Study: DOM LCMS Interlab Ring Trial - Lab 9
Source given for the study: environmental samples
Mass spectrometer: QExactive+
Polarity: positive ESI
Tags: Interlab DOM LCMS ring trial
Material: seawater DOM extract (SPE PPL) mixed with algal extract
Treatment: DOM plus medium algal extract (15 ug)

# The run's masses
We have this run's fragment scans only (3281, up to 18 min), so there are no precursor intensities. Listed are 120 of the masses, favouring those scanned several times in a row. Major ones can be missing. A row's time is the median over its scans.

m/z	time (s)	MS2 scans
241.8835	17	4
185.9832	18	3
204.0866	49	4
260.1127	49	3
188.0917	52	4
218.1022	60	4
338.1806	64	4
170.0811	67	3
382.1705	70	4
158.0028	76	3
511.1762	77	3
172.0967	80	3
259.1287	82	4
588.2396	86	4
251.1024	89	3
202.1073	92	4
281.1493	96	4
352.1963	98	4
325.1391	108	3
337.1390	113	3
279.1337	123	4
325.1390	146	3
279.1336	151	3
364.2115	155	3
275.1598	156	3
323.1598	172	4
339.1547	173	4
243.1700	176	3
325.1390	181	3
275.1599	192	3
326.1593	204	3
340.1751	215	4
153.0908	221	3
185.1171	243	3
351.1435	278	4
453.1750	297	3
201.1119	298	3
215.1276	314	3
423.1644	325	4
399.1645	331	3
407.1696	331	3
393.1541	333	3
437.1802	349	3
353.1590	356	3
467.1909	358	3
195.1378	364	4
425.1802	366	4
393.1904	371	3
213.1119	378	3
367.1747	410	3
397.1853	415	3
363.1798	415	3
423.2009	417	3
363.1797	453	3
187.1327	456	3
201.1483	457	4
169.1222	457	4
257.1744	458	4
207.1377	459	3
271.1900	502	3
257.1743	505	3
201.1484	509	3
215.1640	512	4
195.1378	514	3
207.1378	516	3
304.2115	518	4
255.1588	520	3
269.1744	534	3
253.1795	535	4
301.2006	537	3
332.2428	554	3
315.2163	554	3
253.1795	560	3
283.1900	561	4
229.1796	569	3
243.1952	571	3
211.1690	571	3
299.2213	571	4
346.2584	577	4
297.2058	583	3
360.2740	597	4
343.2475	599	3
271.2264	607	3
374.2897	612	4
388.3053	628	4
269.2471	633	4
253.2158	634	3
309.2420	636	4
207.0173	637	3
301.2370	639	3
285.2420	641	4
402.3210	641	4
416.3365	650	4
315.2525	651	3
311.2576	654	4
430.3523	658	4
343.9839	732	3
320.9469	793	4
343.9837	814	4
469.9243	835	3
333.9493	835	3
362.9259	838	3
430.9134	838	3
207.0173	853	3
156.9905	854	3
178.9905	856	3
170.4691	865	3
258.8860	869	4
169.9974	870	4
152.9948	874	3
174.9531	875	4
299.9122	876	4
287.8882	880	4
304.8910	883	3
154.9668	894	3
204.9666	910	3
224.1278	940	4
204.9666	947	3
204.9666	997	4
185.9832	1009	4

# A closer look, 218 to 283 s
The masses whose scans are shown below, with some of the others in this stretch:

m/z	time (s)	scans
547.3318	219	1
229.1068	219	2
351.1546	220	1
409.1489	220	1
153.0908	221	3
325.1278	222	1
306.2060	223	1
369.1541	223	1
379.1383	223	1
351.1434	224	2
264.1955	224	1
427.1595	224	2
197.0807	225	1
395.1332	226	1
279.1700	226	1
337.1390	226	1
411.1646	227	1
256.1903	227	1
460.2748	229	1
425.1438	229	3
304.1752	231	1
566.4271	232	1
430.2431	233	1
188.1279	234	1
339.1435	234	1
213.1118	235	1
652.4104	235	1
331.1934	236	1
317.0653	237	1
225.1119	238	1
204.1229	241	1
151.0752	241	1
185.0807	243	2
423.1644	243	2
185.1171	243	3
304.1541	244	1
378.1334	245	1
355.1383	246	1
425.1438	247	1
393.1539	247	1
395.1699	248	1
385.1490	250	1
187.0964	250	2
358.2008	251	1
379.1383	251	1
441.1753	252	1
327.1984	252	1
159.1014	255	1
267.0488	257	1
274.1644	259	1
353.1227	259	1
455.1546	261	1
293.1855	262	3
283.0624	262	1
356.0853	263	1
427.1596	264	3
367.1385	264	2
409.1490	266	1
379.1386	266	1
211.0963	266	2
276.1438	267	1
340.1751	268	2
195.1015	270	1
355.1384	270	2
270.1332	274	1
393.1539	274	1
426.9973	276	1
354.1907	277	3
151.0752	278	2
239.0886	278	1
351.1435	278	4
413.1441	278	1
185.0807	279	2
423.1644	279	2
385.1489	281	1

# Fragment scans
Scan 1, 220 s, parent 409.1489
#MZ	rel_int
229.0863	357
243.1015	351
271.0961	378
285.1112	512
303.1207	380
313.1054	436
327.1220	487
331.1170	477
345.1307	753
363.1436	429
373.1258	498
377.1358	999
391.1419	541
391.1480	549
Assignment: Ion formula probably C20H25O9+.

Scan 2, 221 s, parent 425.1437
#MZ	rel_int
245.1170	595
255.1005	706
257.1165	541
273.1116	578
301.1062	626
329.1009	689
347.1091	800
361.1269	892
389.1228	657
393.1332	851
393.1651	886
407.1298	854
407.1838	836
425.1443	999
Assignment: Ion formula probably C20H25O10+.

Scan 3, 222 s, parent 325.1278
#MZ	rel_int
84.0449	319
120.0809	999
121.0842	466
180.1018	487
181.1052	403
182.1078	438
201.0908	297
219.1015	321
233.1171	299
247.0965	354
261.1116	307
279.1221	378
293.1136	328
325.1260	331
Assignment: Mass differences fit CH2O2 + H2O to 261.1116. Low-mass fragments fit 120.0809 C8H10N+, 84.0449 C4H6NO+. Commonly read as 120.0809 (phenylalanine immonium), 84.0449 (glutamate or glutamine fragment), though other structures fit.

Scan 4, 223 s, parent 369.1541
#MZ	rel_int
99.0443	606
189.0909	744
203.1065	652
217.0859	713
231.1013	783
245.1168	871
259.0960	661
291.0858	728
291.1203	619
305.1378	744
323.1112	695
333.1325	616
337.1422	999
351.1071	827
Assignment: C18H25O8+; most likely C18H24O8 as [M+H]+. No structure assigned.

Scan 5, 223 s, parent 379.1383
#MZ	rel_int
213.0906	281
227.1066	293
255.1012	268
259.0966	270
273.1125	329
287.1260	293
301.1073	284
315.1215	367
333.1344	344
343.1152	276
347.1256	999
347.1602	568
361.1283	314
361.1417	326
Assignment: Ion formula C19H23O8+; adduct and structure open. Estimated probability 0.93.
Annotated peaks: 361.1283: C19H21O7+ loss of H2O; 333.1344: C18H21O6+ loss of CH2O2; 301.1073: C17H17O5+ loss of C2H6O3; 273.1125: C16H17O4+; 259.0966: C15H15O4+; 255.1012: C16H15O3+; 227.1066: C15H15O2+; 213.0906: C14H13O2+

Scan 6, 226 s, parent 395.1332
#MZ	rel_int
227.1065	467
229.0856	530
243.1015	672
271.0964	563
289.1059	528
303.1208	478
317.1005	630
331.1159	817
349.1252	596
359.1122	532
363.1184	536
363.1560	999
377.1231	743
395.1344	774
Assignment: C19H23O9+; most likely C19H22O9 as [M+H]+. No structure assigned.

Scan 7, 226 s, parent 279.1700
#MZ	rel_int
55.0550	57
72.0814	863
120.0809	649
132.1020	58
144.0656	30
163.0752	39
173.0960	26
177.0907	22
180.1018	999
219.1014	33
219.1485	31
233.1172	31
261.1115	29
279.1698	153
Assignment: [M+H]+ of C15H22N2O3; a weak lead is COC(=O)C(Cc1ccccc1)NC(=O)C(N)C(C)C or something close to it. Estimated probability 0.58. Likely class: Carboxylic acids and derivatives.
Annotated peaks: 279.1698: C15H23N2O3+ (precursor); 180.1018: C10H14NO2+ loss of C5H9NO; 132.1020: C6H14NO2+; 120.0809: C8H10N+; 72.0814: C4H10N+; 55.0550: C4H7+

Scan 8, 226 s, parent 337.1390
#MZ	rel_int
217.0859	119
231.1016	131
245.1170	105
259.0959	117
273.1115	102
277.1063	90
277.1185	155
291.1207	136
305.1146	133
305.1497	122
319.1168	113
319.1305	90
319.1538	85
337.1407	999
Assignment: Ion formula probably C16H21N2O6+. Estimated probability 0.59.
Annotated peaks: 337.1407: C16H21N2O6+ (precursor); 319.1305: C16H19N2O5+ loss of H2O; 305.1146: C15H17N2O5+ loss of CH4O; 277.1185: C14H17N2O4+ loss of C2H4O2; 245.1170: C15H17O3+ loss of CH4N2O3; 231.1016: C14H15O3+; 217.0859: C13H13O3+

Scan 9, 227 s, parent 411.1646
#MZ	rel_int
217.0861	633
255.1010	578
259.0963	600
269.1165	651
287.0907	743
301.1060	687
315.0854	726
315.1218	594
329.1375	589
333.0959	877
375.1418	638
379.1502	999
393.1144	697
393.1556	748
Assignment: Ion formula probably C20H27O9+.

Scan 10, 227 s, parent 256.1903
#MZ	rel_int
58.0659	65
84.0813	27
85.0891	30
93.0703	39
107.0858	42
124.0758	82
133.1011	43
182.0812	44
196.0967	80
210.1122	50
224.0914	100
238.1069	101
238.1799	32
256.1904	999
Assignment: Ion formula probably C14H26NO3+. The call may need more than this one scan. Estimated probability 0.62.
Annotated peaks: 256.1904: C14H26NO3+ (precursor); 238.1799: C14H24NO2+ loss of H2O; 133.1011: C10H13+; 124.0758: C7H10NO+; 107.0858: C8H11+; 93.0703: C7H9+; 84.0813: C5H10N+; 58.0659: C3H8N+

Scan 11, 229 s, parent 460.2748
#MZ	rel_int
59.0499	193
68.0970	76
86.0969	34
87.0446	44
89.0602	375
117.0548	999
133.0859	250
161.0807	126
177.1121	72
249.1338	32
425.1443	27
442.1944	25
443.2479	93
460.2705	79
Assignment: [M+NH4]+ of C19H38O11, probably COC(=O)COCCOCCOCCOCCOCCOCCOCCOCCO. Estimated probability 0.72. Likely class: Carboxylic acids and derivatives.
Annotated peaks: 177.1121: C8H17O4+; 161.0807: C7H13O4+; 133.0859: C6H13O3+; 117.0548: C5H9O3+; 89.0602: C4H9O2+; 87.0446: C4H7O2+; 59.0499: C3H7O+
Possible structures for C19H38O11 [M+NH4]+ (probability): COC(=O)COCCOCCOCCOCCOCCOCCOCCOCCO, p=72%; O=C(O)CCOCCOCCOCCOCCOCCOCCOCCOCCO, p=5%; other, p=23%

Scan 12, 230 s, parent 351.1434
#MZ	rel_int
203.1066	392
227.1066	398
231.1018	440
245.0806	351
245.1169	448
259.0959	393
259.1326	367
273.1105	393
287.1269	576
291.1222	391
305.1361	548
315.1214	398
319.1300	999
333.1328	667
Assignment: Comes out with scan 4, and together they fit one molecule, C18H24O8, as [M+H]+ there and [M+H-H2O]+ here. That would make the ion C18H23O7+.
Annotated peaks: 259.1326: C16H19O3+ loss of C2H4O4; 245.1169: C15H17O3+; 245.0806: C14H13O4+; 231.1018: C14H15O3+; 227.1066: C15H15O2+; 203.1066: C13H15O2+

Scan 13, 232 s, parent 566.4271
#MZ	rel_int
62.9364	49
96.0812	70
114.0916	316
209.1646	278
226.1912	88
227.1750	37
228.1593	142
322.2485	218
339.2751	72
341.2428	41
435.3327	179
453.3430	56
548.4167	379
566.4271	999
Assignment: Ion formula probably C30H56N5O5+.

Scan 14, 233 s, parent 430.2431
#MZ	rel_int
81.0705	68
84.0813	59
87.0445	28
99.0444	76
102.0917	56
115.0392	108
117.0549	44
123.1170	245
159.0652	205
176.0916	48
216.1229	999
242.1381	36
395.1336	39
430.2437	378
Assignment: [M+H]+ of C21H35NO8, probably COC(=O)CCC(=O)OCCN1C(C)(C)CC(OC(=O)CCC(=O)OC)CC1(C)C. Estimated probability 0.76. Likely class: Carboxylic acids and derivatives.
Annotated peaks: 430.2437: C21H36NO8+ (precursor); 216.1229: C10H18NO4+; 176.0916: C7H14NO4+; 159.0652: C7H11O4+; 123.1170: C9H15+; 117.0549: C5H9O3+; 115.0392: C5H7O3+; 102.0917: C5H12NO+; 99.0444: C5H7O2+; 84.0813: C5H10N+ tetrahydropyridinium (piperidine type); 81.0705: C6H9+
Possible structures for C21H35NO8 [M+H]+ (probability): COC(=O)CCC(=O)OCCN1C(C)(C)CC(OC(=O)CCC(=O)OC)CC1(C)C, p=76%; other, p=24%

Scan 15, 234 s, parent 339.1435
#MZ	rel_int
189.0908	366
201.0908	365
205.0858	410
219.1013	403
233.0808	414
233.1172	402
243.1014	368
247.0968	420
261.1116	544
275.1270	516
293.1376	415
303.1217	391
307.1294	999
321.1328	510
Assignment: C17H23O7+; most likely C17H22O7 as [M+H]+. No structure assigned. Estimated probability 0.92.
Annotated peaks: 247.0968: C14H15O4+ loss of C3H8O3; 243.1014: C15H15O3+; 233.1172: C14H17O3+; 233.0808: C13H13O4+; 219.1013: C13H15O3+; 205.0858: C12H13O3+; 201.0908: C13H13O2+; 189.0908: C12H13O2+

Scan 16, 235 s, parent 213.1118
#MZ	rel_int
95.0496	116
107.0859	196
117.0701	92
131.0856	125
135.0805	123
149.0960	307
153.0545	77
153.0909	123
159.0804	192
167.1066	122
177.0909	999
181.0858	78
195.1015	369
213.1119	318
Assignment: C11H17O4+; most likely C11H16O4 as [M+H]+. No structure assigned. Estimated probability 0.75.
Annotated peaks: 213.1119: C11H17O4+ (precursor); 195.1015: C11H15O3+ loss of H2O; 181.0858: C10H13O3+ loss of CH4O; 177.0909: C11H13O2+ loss of 2 H2O; 167.1066: C10H15O2+ loss of CH2O2; 159.0804: C11H11O+ loss of 3 H2O; 153.0909: C9H13O2+ loss of C2H4O2; 153.0545: C8H9O3+ loss of C3H8O; 149.0960: C10H13O+ loss of CH2O2 + H2O; 135.0805: C9H11O+ loss of C2H6O3; 131.0856: C10H11+; 117.0701: C9H9+; 107.0859: C8H11+; 95.0496: C6H7O+

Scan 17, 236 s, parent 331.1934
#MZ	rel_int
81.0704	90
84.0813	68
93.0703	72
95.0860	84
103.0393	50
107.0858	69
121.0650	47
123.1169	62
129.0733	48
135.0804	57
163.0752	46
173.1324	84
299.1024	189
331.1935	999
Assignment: Low-mass fragments fit 173.1324 C13H17+, 123.1169 C9H15+, 121.0650 C8H9O+, 107.0858 C8H11+, 103.0393 C4H7O3+, 95.0860 C7H11+, 93.0703 C7H9+, 84.0813 C5H10N+, 81.0704 C6H9+. Commonly read as 84.0813 (lysine or pipecolate immonium), though other structures fit.

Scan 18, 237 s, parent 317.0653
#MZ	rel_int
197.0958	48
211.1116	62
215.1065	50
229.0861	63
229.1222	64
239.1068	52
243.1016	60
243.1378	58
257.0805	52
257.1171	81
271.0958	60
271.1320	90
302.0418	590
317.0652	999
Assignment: Ion formula C16H13O7+; adduct and structure open.

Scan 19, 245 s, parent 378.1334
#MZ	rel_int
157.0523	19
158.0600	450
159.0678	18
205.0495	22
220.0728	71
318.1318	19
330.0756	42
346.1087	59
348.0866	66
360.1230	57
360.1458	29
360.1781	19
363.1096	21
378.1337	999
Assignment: C22H20NO5+; most likely C22H19NO5 as [M+H]+. No structure assigned. Estimated probability 0.82.
Annotated peaks: 378.1337: C22H20NO5+ (precursor); 360.1230: C22H18NO4+ loss of H2O; 348.0866: C20H14NO5+ loss of C2H6; 346.1087: C21H16NO4+ loss of CH4O; 220.0728: C12H12O4+•; 205.0495: C11H9O4+; 158.0600: C10H8NO+

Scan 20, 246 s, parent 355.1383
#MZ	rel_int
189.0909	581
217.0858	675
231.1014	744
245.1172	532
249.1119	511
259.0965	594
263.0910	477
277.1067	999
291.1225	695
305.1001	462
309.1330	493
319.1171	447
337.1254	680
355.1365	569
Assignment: C17H23O8+; most likely C17H22O8 as [M+H]+. No structure assigned. Estimated probability 0.94.
Annotated peaks: 355.1365: C17H23O8+ (precursor); 291.1225: C16H19O5+ loss of CH2O2 + H2O; 259.0965: C15H15O4+; 249.1119: C14H17O4+; 245.1172: C15H17O3+; 231.1014: C14H15O3+; 217.0858: C13H13O3+; 189.0909: C12H13O2+

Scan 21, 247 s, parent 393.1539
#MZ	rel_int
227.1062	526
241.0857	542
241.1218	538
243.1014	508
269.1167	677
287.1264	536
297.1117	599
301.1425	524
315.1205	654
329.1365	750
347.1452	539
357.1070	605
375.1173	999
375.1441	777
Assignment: Ion formula probably C20H25O8+.

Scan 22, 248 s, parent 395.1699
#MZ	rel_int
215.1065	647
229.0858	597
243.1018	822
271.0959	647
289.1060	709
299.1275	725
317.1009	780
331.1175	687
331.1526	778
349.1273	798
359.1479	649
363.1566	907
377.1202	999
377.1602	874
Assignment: Ion formula C20H27O8+; adduct and structure open. This scan alone may not settle the call.

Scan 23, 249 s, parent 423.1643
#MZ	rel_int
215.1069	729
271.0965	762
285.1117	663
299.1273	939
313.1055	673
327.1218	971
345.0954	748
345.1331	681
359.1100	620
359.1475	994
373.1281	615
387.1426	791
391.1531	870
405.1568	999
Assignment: C21H27O9+; most likely C21H26O9 as [M+H]+. No structure assigned.

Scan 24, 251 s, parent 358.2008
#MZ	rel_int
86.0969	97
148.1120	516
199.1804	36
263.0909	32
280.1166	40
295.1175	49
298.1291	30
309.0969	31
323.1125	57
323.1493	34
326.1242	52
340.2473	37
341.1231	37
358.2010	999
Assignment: Ion formula probably C21H28NO4+. Estimated probability 0.67.
Annotated peaks: 358.2010: C21H28NO4+ (precursor); 148.1120: C10H14N+; 86.0969: C5H12N+

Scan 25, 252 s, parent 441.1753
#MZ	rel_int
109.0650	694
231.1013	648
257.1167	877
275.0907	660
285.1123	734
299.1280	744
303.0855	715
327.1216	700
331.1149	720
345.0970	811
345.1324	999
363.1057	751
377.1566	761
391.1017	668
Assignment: Ion formula probably C21H29O10+.

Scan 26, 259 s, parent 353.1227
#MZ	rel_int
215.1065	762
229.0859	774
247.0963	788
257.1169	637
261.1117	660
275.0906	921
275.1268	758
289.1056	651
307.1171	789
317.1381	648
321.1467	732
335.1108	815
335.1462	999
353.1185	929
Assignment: Ion formula C17H21O8+; adduct and structure open. Estimated probability 0.91.
Annotated peaks: 257.1169: C16H17O3+ loss of CH4O5; 247.0963: C14H15O4+; 229.0859: C14H13O3+; 215.1065: C14H15O2+

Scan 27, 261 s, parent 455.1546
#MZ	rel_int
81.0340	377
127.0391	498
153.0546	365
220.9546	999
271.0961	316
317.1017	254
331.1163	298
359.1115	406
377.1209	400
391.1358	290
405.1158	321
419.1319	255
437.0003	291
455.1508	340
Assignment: Ion formula probably C21H27O11+.

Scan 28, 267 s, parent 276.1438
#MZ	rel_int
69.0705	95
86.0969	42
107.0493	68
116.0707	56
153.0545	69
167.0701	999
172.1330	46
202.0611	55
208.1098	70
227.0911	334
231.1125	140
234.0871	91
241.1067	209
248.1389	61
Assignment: Mass differences fit H2O + NH3 to 241.1067. Low-mass fragments fit 116.0707 C5H10NO2+, 107.0493 C7H7O+.

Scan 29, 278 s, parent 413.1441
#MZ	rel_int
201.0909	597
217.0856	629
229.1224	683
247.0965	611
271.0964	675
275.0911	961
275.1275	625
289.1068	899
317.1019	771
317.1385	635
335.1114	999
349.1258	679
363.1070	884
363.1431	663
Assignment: C19H25O10+; most likely C19H24O10 as [M+H]+. No structure assigned. Estimated probability 0.88.
Annotated peaks: 317.1385: C18H21O5+ loss of CH4O5; 317.1019: C17H17O6+; 289.1068: C16H17O5+; 275.1275: C16H19O4+; 275.0911: C15H15O5+; 271.0964: C16H15O4+; 247.0965: C14H15O4+; 229.1224: C15H17O2+; 217.0856: C13H13O3+; 201.0909: C13H13O2+

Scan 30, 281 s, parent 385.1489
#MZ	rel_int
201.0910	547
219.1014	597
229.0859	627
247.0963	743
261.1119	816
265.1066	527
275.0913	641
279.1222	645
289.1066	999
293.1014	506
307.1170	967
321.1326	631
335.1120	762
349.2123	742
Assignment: C18H25O9+; most likely C18H24O9 as [M+H]+. No structure assigned. Estimated probability 0.94.
Annotated peaks: 275.0913: C15H15O5+; 261.1119: C15H17O4+; 247.0963: C14H15O4+; 219.1014: C13H15O3+; 201.0910: C13H13O2+

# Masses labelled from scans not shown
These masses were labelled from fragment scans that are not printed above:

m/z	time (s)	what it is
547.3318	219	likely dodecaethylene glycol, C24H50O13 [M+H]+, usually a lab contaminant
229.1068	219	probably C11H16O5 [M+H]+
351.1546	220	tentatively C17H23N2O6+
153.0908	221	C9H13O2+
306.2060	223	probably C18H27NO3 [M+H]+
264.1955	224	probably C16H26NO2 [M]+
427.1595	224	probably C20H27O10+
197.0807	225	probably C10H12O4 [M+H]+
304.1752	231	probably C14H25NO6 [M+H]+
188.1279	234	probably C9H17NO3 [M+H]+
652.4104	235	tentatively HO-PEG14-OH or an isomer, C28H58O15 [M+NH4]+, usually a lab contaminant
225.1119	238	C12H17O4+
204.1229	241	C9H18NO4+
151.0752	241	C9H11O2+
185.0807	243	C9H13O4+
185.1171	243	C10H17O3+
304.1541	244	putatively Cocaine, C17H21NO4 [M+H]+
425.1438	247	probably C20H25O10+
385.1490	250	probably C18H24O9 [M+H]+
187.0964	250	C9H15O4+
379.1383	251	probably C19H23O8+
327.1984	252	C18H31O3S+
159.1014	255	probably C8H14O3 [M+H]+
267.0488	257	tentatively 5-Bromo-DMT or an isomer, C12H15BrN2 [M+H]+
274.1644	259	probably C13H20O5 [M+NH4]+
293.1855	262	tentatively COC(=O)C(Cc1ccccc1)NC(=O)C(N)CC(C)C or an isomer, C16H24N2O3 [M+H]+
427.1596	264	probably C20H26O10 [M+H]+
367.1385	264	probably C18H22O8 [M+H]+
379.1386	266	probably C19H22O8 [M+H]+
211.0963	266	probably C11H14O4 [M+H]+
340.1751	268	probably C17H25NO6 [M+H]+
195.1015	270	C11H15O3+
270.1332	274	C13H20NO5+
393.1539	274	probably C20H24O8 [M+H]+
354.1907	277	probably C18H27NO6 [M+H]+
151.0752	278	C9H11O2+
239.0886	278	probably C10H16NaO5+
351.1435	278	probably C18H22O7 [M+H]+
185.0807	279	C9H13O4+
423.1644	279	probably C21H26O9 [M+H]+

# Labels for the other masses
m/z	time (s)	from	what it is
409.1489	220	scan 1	tentatively C20H25O9+
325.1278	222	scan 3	unlabelled
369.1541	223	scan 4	probably C18H24O8 [M+H]+
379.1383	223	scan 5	C19H23O8+
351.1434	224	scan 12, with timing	probably [M+H-H2O]+ of the molecule that gives 369.1541 (C18H24O8)
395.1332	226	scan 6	probably C19H22O9 [M+H]+
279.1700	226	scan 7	tentatively COC(=O)C(Cc1ccccc1)NC(=O)C(N)C(C)C or an isomer, C15H22N2O3 [M+H]+
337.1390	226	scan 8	tentatively C16H21N2O6+
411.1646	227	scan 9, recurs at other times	tentatively C20H27O9+ (perhaps background, or a peak's tail)
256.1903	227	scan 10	tentatively C14H26NO3+
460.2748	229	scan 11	likely COC(=O)COCCOCCOCCOCCOCCOCCOCCOCCO, C19H38O11 [M+NH4]+, usually a lab contaminant
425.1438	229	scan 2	tentatively C20H25O10+
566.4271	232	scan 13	tentatively C30H56N5O5+
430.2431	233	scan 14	likely COC(=O)CCC(=O)OCCN1C(C)(C)CC(OC(=O)CCC(=O)OC)CC1(C)C, C21H35NO8 [M+H]+, usually a lab contaminant
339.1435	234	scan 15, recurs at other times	probably C17H22O7 [M+H]+ (perhaps background, or a peak's tail)
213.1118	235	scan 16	probably C11H16O4 [M+H]+
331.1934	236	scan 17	unlabelled
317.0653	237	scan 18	probably C16H13O7+
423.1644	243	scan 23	probably C21H26O9 [M+H]+
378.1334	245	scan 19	probably C22H19NO5 [M+H]+
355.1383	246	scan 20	probably C17H22O8 [M+H]+
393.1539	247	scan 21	tentatively C20H25O8+
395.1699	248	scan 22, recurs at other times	probably C20H27O8+ (perhaps background, or a peak's tail)
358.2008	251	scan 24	tentatively C21H28NO4+
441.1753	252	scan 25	tentatively C21H29O10+
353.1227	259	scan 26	C17H21O8+
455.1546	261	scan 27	tentatively C21H27O11+
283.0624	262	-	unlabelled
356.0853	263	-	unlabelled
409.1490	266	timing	probably [M+H-H2O]+ of the molecule that gives 427.1596 (C20H26O10)
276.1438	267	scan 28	unlabelled
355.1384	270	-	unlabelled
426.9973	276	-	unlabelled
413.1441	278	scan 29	probably C19H24O10 [M+H]+
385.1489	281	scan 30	probably C18H24O9 [M+H]+

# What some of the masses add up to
- At 223 s, 2 masses probably come from one molecule, C18H24O8: 369.1541 [M+H]+ and 351.1434 [M+H-H2O]+.
- At 264 s, 2 masses probably come from one molecule, C20H26O10: 427.1596 [M+H]+ and 409.1490 [M+H-H2O]+.